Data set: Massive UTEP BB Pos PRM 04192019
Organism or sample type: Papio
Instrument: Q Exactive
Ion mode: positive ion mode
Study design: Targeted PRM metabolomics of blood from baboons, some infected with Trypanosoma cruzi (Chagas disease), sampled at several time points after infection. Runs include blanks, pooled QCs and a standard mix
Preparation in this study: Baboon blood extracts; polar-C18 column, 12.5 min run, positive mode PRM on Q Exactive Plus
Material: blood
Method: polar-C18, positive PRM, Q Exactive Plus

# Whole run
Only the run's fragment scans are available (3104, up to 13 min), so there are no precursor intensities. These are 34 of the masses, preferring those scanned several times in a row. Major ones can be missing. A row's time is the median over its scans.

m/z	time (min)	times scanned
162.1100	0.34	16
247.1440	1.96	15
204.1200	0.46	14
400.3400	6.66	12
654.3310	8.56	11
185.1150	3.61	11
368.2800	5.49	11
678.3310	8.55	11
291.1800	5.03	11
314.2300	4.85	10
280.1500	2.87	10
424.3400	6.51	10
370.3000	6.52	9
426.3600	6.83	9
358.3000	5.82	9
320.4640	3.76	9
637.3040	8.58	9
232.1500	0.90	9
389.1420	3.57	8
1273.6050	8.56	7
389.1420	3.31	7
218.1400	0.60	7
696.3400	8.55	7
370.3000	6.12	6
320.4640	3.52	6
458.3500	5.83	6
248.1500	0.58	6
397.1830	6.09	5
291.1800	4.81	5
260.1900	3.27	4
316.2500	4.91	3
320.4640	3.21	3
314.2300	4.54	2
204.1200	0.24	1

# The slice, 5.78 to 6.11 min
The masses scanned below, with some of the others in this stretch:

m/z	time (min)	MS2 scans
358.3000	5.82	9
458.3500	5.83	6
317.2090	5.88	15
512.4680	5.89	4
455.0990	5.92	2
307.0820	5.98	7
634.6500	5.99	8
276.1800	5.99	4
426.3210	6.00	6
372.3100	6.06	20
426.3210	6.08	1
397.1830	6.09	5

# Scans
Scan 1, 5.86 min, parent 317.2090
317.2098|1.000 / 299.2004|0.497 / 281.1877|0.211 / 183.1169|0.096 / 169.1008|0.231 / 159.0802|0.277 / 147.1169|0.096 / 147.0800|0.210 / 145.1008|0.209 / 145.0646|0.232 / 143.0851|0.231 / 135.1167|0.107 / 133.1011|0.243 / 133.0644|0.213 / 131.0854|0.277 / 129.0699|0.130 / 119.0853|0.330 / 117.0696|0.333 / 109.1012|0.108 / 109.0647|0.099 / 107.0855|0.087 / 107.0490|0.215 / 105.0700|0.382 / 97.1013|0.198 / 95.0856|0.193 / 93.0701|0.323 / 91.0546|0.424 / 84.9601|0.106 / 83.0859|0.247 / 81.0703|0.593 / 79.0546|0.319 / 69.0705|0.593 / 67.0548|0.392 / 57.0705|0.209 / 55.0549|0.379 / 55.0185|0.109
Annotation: Ion formula C20H29O3+; adduct and structure open. Confidence 1.00.
Peak assignments:
  317.2098 C20H29O3+ (precursor)
  299.2004 C20H27O2+ (H2O lost)
  183.1169 C14H15+ (C6H14O3 lost)
  169.1008 C13H13+ (C7H16O3 lost)
  159.0802 C11H11O+ (C9H18O2 lost)
  147.1169 C11H15+ (C9H14O3 lost)
  147.0800 C10H11O+ (C10H18O2 lost)
  145.1008 C11H13+ (C9H16O3 lost)
  145.0646 C10H9O+ (C10H20O2 lost)
  143.0851 C11H11+ (C9H18O3 lost)
  135.1167 C10H15+ (C10H14O3 lost)
  133.1011 C10H13+ (C10H16O3 lost)
  133.0644 C9H9O+ (C11H20O2 lost)
  131.0854 C10H11+ (C10H18O3 lost)
  129.0699 C10H9+ (C10H20O3 lost)
  119.0853 C9H11+ (C11H18O3 lost)
  117.0696 C9H9+
  109.1012 C8H13+
  109.0647 C7H9O+
  107.0855 C8H11+
  107.0490 C7H7O+
  105.0700 C8H9+
  97.1013 C7H13+
  95.0856 C7H11+
  93.0701 C7H9+
  91.0546 C7H7+
  83.0859 C6H11+
  81.0703 C6H9+
  79.0546 C6H7+
  69.0705 C5H9+
  67.0548 C5H7+
  57.0705 C4H9+
  55.0549 C4H7+
  55.0185 C3H3O+

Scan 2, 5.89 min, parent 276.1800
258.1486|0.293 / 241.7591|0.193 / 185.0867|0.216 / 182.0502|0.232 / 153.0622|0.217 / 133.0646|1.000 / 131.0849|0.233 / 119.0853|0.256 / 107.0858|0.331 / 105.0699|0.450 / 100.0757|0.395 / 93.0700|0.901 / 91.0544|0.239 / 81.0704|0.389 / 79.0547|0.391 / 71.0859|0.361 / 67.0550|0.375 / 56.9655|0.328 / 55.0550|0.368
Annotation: Ion formula probably C13H26NO5+. This scan alone may not settle the call. Confidence 0.80.
Peak assignments:
  133.0646 C9H9O+
  131.0849 C10H11+
  119.0853 C9H11+
  107.0858 C8H11+
  105.0699 C8H9+
  100.0757 C5H10NO+ (C8H16O4 lost)
  93.0700 C7H9+
  91.0544 C7H7+
  81.0704 C6H9+ (C7H17NO5 lost)
  79.0547 C6H7+
  71.0859 C5H11+
  67.0550 C5H7+
  55.0550 C4H7+

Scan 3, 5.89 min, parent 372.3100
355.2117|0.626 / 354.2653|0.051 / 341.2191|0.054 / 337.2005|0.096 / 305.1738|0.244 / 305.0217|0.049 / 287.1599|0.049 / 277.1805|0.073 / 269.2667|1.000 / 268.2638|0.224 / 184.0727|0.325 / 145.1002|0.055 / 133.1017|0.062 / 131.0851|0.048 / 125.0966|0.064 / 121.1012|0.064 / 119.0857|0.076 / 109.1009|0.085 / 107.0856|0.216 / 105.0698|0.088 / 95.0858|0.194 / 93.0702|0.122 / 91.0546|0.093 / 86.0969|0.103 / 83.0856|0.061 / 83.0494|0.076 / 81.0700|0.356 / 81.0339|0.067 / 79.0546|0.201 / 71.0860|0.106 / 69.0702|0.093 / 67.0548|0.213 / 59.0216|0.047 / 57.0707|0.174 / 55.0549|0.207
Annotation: Small ions: 133.1017 C10H13+, 119.0857 C9H11+, 95.0858 C7H11+, 93.0702 C7H9+, 91.0546 C7H7+, 86.0969 C5H12N+, 83.0856 C6H11+, 81.0700 C6H9+, 79.0546 C6H7+, 71.0860 C5H11+, 69.0702 C5H9+, 67.0548 C5H7+, 57.0707 C4H9+, 55.0549 C4H7+.

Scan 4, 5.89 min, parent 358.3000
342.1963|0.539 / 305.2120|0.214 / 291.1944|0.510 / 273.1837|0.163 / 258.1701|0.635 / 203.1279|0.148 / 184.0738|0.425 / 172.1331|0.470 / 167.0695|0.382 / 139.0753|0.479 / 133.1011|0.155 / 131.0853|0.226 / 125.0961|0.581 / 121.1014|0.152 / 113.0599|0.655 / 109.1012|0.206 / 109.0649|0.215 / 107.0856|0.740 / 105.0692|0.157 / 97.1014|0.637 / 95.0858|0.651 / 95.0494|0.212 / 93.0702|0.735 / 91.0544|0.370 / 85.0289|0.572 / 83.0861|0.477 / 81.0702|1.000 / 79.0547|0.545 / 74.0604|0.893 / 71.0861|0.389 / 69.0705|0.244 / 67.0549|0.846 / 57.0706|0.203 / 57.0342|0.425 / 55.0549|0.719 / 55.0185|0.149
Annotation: Small ions: 121.1014 C9H13+, 109.1012 C8H13+, 107.0856 C8H11+, 97.1014 C7H13+, 95.0858 C7H11+, 93.0702 C7H9+, 91.0544 C7H7+, 85.0289 C4H5O2+, 83.0861 C6H11+, 81.0702 C6H9+, 79.0547 C6H7+, 74.0604 C3H8NO+, 71.0861 C5H11+, 69.0705 C5H9+, 67.0549 C5H7+, 57.0706 C4H9+, 57.0342 C3H5O+, 55.0549 C4H7+, 55.0185 C3H3O+.

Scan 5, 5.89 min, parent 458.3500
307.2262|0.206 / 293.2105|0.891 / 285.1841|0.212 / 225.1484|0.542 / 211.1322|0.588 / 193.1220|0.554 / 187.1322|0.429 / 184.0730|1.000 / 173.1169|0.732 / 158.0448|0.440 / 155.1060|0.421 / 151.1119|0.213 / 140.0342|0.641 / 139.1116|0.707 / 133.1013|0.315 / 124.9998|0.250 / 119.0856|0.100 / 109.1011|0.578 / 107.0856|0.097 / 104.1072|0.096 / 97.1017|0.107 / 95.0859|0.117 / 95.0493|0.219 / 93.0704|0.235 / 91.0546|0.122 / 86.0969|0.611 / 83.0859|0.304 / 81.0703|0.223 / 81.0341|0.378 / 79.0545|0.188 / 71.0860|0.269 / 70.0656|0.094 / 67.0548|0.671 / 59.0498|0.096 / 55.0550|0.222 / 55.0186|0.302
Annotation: Small ions: 133.1013 C10H13+, 107.0856 C8H11+, 104.1072 C5H14NO+, 97.1017 C7H13+, 95.0859 C7H11+, 93.0704 C7H9+, 91.0546 C7H7+, 86.0969 C5H12N+, 83.0859 C6H11+, 81.0703 C6H9+, 79.0545 C6H7+, 71.0860 C5H11+, 70.0656 C4H8N+, 67.0548 C5H7+, 59.0498 C3H7O+, 55.0550 C4H7+, 55.0186 C3H3O+.

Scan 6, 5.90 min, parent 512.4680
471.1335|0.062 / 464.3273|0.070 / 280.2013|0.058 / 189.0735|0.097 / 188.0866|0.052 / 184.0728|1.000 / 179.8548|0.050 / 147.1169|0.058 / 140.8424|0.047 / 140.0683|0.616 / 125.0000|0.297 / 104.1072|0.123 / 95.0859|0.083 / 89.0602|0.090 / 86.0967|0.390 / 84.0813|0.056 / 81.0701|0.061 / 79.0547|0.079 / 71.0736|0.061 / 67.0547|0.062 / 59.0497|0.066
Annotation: Small ions: 104.1072 C5H14NO+, 95.0859 C7H11+, 89.0602 C4H9O2+, 86.0967 C5H12N+, 84.0813 C5H10N+, 81.0701 C6H9+, 79.0547 C6H7+, 67.0547 C5H7+, 59.0497 C3H7O+.

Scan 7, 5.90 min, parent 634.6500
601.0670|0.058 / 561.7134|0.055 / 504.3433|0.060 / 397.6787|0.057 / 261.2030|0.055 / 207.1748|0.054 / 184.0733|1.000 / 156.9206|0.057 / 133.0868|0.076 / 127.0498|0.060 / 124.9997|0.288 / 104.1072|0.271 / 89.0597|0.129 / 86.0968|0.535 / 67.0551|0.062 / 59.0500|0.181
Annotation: Small ions: 104.1072 C5H14NO+, 89.0597 C4H9O2+, 86.0968 C5H12N+, 67.0551 C5H7+, 59.0500 C3H7O+.

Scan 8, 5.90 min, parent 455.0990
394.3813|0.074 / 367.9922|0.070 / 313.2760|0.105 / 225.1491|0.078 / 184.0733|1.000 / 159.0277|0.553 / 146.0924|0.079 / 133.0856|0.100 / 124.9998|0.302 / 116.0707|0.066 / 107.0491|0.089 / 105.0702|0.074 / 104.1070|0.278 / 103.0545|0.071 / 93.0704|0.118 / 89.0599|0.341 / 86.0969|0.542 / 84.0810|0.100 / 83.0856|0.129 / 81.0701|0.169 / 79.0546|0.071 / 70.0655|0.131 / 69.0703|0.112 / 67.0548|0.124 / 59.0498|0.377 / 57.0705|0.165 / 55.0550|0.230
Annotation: Small ions: 116.0707 C5H10NO2+, 105.0702 C8H9+, 104.1070 C5H14NO+, 103.0545 C8H7+, 93.0704 C7H9+, 89.0599 C4H9O2+, 86.0969 C5H12N+, 84.0810 C5H10N+, 83.0856 C6H11+, 81.0701 C6H9+, 79.0546 C6H7+, 70.0655 C4H8N+, 69.0703 C5H9+, 67.0548 C5H7+, 59.0498 C3H7O+, 57.0705 C4H9+, 55.0550 C4H7+.

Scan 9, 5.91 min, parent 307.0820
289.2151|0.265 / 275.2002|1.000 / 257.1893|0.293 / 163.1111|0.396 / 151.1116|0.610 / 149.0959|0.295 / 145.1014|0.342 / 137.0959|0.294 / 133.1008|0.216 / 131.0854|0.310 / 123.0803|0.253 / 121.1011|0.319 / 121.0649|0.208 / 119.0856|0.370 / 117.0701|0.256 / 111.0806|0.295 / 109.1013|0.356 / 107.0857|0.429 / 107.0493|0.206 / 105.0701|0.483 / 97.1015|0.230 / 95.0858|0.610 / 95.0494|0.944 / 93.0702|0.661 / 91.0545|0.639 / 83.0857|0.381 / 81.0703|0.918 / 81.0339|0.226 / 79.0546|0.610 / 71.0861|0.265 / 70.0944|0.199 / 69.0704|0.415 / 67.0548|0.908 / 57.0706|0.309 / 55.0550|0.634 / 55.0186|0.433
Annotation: Small ions: 145.1014 C11H13+, 119.0856 C9H11+, 117.0701 C9H9+, 109.1013 C8H13+, 107.0857 C8H11+, 105.0701 C8H9+, 97.1015 C7H13+, 95.0858 C7H11+, 93.0702 C7H9+, 91.0545 C7H7+, 83.0857 C6H11+, 81.0703 C6H9+, 79.0546 C6H7+, 71.0861 C5H11+, 69.0704 C5H9+, 67.0548 C5H7+, 57.0706 C4H9+, 55.0550 C4H7+, 55.0186 C3H3O+.

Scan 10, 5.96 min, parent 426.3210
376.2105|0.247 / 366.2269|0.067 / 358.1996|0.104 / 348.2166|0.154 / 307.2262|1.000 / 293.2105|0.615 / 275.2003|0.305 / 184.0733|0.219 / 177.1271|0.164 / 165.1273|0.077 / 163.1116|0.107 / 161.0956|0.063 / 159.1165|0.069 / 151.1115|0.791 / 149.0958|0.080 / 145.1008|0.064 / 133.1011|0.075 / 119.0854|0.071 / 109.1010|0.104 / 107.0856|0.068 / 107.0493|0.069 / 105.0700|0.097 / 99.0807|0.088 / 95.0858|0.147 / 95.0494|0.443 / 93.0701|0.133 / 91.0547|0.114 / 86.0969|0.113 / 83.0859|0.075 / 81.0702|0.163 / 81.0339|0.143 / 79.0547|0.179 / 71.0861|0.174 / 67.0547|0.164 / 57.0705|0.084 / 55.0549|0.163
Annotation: Likely formula C24H40O5 ([M+NH4]+, ion C24H44NO5+). Confidence 0.92.
Peak assignments:
  307.2262 C19H31O3+ (C5H13NO2 lost)
  293.2105 C18H29O3+ (C6H15NO2 lost)
  177.1271 C12H17O+
  165.1273 C11H17O+
  163.1116 C11H15O+
  161.0956 C11H13O+
  159.1165 C12H15+
  151.1115 C10H15O+
  149.0958 C10H13O+
  145.1008 C11H13+
  133.1011 C10H13+
  119.0854 C9H11+
  109.1010 C8H13+
  107.0856 C8H11+
  107.0493 C7H7O+
  105.0700 C8H9+
  99.0807 C6H11O+
  95.0858 C7H11+
  95.0494 C6H7O+
  93.0701 C7H9+
  91.0547 C7H7+
  83.0859 C6H11+
  81.0702 C6H9+
  81.0339 C5H5O+
  79.0547 C6H7+
  71.0861 C5H11+
  67.0547 C5H7+
  57.0705 C4H9+
  55.0549 C4H7+

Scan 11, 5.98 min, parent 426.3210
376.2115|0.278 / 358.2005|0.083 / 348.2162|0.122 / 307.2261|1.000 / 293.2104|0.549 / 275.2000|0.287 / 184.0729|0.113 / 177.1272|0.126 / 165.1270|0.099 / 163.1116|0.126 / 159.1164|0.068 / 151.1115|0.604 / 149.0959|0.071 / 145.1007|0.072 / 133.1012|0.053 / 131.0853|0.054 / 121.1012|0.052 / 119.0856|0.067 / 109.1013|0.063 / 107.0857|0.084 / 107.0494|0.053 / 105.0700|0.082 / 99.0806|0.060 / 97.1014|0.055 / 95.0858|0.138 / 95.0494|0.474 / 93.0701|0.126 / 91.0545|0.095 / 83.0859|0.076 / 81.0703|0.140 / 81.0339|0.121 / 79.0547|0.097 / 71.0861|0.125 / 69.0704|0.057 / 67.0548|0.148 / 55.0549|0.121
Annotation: Likely formula C24H40O5 ([M+NH4]+, ion C24H44NO5+). Confidence 0.92. Likely class: Fatty Acyls.
Peak assignments:
  307.2261 C19H31O3+ (C5H13NO2 lost)
  293.2104 C18H29O3+ (C6H15NO2 lost)
  177.1272 C12H17O+
  165.1270 C11H17O+
  163.1116 C11H15O+
  159.1164 C12H15+
  151.1115 C10H15O+
  149.0959 C10H13O+
  145.1007 C11H13+
  133.1012 C10H13+
  131.0853 C10H11+
  121.1012 C9H13+
  119.0856 C9H11+
  109.1013 C8H13+
  107.0857 C8H11+
  107.0494 C7H7O+
  105.0700 C8H9+
  99.0806 C6H11O+
  97.1014 C7H13+
  95.0858 C7H11+
  95.0494 C6H7O+
  93.0701 C7H9+
  91.0545 C7H7+
  83.0859 C6H11+
  81.0703 C6H9+
  81.0339 C5H5O+
  79.0547 C6H7+
  71.0861 C5H11+
  69.0704 C5H9+
  67.0548 C5H7+
  55.0549 C4H7+

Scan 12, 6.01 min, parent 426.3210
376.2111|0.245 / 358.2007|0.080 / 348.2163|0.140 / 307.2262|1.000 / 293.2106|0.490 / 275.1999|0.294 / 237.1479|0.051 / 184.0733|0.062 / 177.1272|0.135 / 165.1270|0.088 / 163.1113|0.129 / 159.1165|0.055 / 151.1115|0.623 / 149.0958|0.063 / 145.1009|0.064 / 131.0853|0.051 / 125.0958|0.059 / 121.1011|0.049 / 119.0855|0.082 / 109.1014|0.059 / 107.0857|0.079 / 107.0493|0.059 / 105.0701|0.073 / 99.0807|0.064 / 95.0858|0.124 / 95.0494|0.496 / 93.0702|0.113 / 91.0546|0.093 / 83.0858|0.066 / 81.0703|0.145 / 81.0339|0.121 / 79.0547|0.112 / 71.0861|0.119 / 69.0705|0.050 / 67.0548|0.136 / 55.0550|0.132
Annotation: Likely formula C24H40O5 ([M+NH4]+, ion C24H44NO5+). Confidence 0.92. Likely class: Fatty Acyls.
Peak assignments:
  307.2262 C19H31O3+ (C5H13NO2 lost)
  293.2106 C18H29O3+ (C6H15NO2 lost)
  237.1479 C14H21O3+ (C10H23NO2 lost)
  177.1272 C12H17O+
  165.1270 C11H17O+
  163.1113 C11H15O+
  159.1165 C12H15+
  151.1115 C10H15O+
  149.0958 C10H13O+
  145.1009 C11H13+
  131.0853 C10H11+
  125.0958 C8H13O+
  121.1011 C9H13+
  119.0855 C9H11+
  109.1014 C8H13+
  107.0857 C8H11+
  107.0493 C7H7O+
  105.0701 C8H9+
  99.0807 C6H11O+
  95.0858 C7H11+
  95.0494 C6H7O+
  93.0702 C7H9+
  91.0546 C7H7+
  83.0858 C6H11+
  81.0703 C6H9+
  81.0339 C5H5O+
  79.0547 C6H7+
  71.0861 C5H11+
  69.0705 C5H9+
  67.0548 C5H7+
  55.0550 C4H7+

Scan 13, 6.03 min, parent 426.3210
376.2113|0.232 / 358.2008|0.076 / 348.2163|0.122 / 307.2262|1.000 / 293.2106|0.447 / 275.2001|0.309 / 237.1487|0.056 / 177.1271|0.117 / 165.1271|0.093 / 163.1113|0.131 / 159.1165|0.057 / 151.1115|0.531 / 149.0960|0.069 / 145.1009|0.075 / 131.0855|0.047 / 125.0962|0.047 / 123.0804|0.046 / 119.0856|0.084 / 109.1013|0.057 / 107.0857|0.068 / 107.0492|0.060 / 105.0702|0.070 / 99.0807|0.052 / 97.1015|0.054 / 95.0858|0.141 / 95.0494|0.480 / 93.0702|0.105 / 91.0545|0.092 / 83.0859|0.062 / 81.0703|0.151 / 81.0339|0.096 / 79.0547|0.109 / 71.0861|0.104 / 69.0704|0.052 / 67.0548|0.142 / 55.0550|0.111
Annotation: Likely formula C24H40O5 ([M+NH4]+, ion C24H44NO5+). Confidence 0.92.
Peak assignments:
  307.2262 C19H31O3+ (C5H13NO2 lost)
  293.2106 C18H29O3+ (C6H15NO2 lost)
  237.1487 C14H21O3+ (C10H23NO2 lost)
  177.1271 C12H17O+
  165.1271 C11H17O+
  163.1113 C11H15O+
  159.1165 C12H15+
  151.1115 C10H15O+
  149.0960 C10H13O+
  145.1009 C11H13+
  131.0855 C10H11+
  125.0962 C8H13O+
  123.0804 C8H11O+
  119.0856 C9H11+
  109.1013 C8H13+
  107.0857 C8H11+
  107.0492 C7H7O+
  105.0702 C8H9+
  99.0807 C6H11O+
  97.1015 C7H13+
  95.0858 C7H11+
  95.0494 C6H7O+
  93.0702 C7H9+
  91.0545 C7H7+
  83.0859 C6H11+
  81.0703 C6H9+
  81.0339 C5H5O+
  79.0547 C6H7+
  71.0861 C5H11+
  69.0704 C5H9+
  67.0548 C5H7+
  55.0550 C4H7+

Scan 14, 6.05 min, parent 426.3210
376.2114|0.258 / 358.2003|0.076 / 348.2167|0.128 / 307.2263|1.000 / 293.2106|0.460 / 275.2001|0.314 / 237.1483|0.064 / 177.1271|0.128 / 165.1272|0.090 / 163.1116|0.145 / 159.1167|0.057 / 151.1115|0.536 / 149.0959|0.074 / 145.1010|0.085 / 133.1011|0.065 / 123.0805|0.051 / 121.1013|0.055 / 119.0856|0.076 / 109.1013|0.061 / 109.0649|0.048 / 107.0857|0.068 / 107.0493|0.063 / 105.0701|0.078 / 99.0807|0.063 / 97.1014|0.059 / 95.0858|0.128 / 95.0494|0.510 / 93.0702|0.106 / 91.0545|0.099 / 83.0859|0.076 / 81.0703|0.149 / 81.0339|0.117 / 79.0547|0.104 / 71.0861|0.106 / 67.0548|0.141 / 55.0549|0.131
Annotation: Likely formula C24H40O5 ([M+NH4]+, ion C24H44NO5+). Confidence 0.91.
Peak assignments:
  307.2263 C19H31O3+ (C5H13NO2 lost)
  293.2106 C18H29O3+ (C6H15NO2 lost)
  237.1483 C14H21O3+ (C10H23NO2 lost)
  177.1271 C12H17O+
  165.1272 C11H17O+
  163.1116 C11H15O+
  159.1167 C12H15+
  151.1115 C10H15O+
  149.0959 C10H13O+
  145.1010 C11H13+
  133.1011 C10H13+
  123.0805 C8H11O+
  121.1013 C9H13+
  119.0856 C9H11+
  109.1013 C8H13+
  109.0649 C7H9O+
  107.0857 C8H11+
  107.0493 C7H7O+
  105.0701 C8H9+
  99.0807 C6H11O+
  97.1014 C7H13+
  95.0858 C7H11+
  95.0494 C6H7O+
  93.0702 C7H9+
  91.0545 C7H7+
  83.0859 C6H11+
  81.0703 C6H9+
  81.0339 C5H5O+
  79.0547 C6H7+
  71.0861 C5H11+
  67.0548 C5H7+
  55.0549 C4H7+

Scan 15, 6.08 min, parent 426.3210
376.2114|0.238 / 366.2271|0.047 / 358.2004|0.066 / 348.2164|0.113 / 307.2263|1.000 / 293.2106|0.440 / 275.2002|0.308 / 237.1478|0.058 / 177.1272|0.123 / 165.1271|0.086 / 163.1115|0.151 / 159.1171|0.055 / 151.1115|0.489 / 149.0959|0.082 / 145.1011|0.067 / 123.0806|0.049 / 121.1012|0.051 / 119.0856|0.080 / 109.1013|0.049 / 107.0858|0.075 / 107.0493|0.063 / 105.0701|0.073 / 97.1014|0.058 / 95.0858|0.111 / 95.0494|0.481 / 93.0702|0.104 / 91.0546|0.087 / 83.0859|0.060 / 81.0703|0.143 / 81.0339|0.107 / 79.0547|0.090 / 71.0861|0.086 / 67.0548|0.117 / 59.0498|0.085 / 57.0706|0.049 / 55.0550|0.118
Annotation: Likely formula C24H40O5 ([M+NH4]+, ion C24H44NO5+). Confidence 0.92.
Peak assignments:
  307.2263 C19H31O3+ (C5H13NO2 lost)
  293.2106 C18H29O3+ (C6H15NO2 lost)
  237.1478 C14H21O3+ (C10H23NO2 lost)
  177.1272 C12H17O+
  165.1271 C11H17O+
  163.1115 C11H15O+
  159.1171 C12H15+
  151.1115 C10H15O+
  149.0959 C10H13O+
  145.1011 C11H13+
  123.0806 C8H11O+
  121.1012 C9H13+
  119.0856 C9H11+
  109.1013 C8H13+
  107.0858 C8H11+
  107.0493 C7H7O+
  105.0701 C8H9+
  97.1014 C7H13+
  95.0858 C7H11+
  95.0494 C6H7O+
  93.0702 C7H9+
  91.0546 C7H7+
  83.0859 C6H11+
  81.0703 C6H9+
  81.0339 C5H5O+
  79.0547 C6H7+
  71.0861 C5H11+
  67.0548 C5H7+
  59.0498 C3H7O+
  57.0706 C4H9+
  55.0550 C4H7+

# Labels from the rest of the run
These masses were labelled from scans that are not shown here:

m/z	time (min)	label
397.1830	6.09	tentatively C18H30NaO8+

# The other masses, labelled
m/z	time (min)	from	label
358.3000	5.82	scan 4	unknown
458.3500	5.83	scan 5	unknown
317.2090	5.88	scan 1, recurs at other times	C20H29O3+ (perhaps background, or a peak's tail)
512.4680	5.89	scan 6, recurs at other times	unknown (perhaps background, or a peak's tail)
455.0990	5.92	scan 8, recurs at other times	unknown (perhaps background, or a peak's tail)
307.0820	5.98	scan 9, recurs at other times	unknown (perhaps background, or a peak's tail)
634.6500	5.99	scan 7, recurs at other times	unknown (perhaps background, or a peak's tail)
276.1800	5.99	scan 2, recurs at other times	tentatively C13H26NO5+ (perhaps background, or a peak's tail)
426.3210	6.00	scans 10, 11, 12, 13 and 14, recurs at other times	probably C24H40O5 [M+NH4]+ (perhaps background, or a peak's tail)
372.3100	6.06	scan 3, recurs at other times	unknown (perhaps background, or a peak's tail)
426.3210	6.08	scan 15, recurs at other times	probably C24H40O5 [M+NH4]+ (perhaps background, or a peak's tail)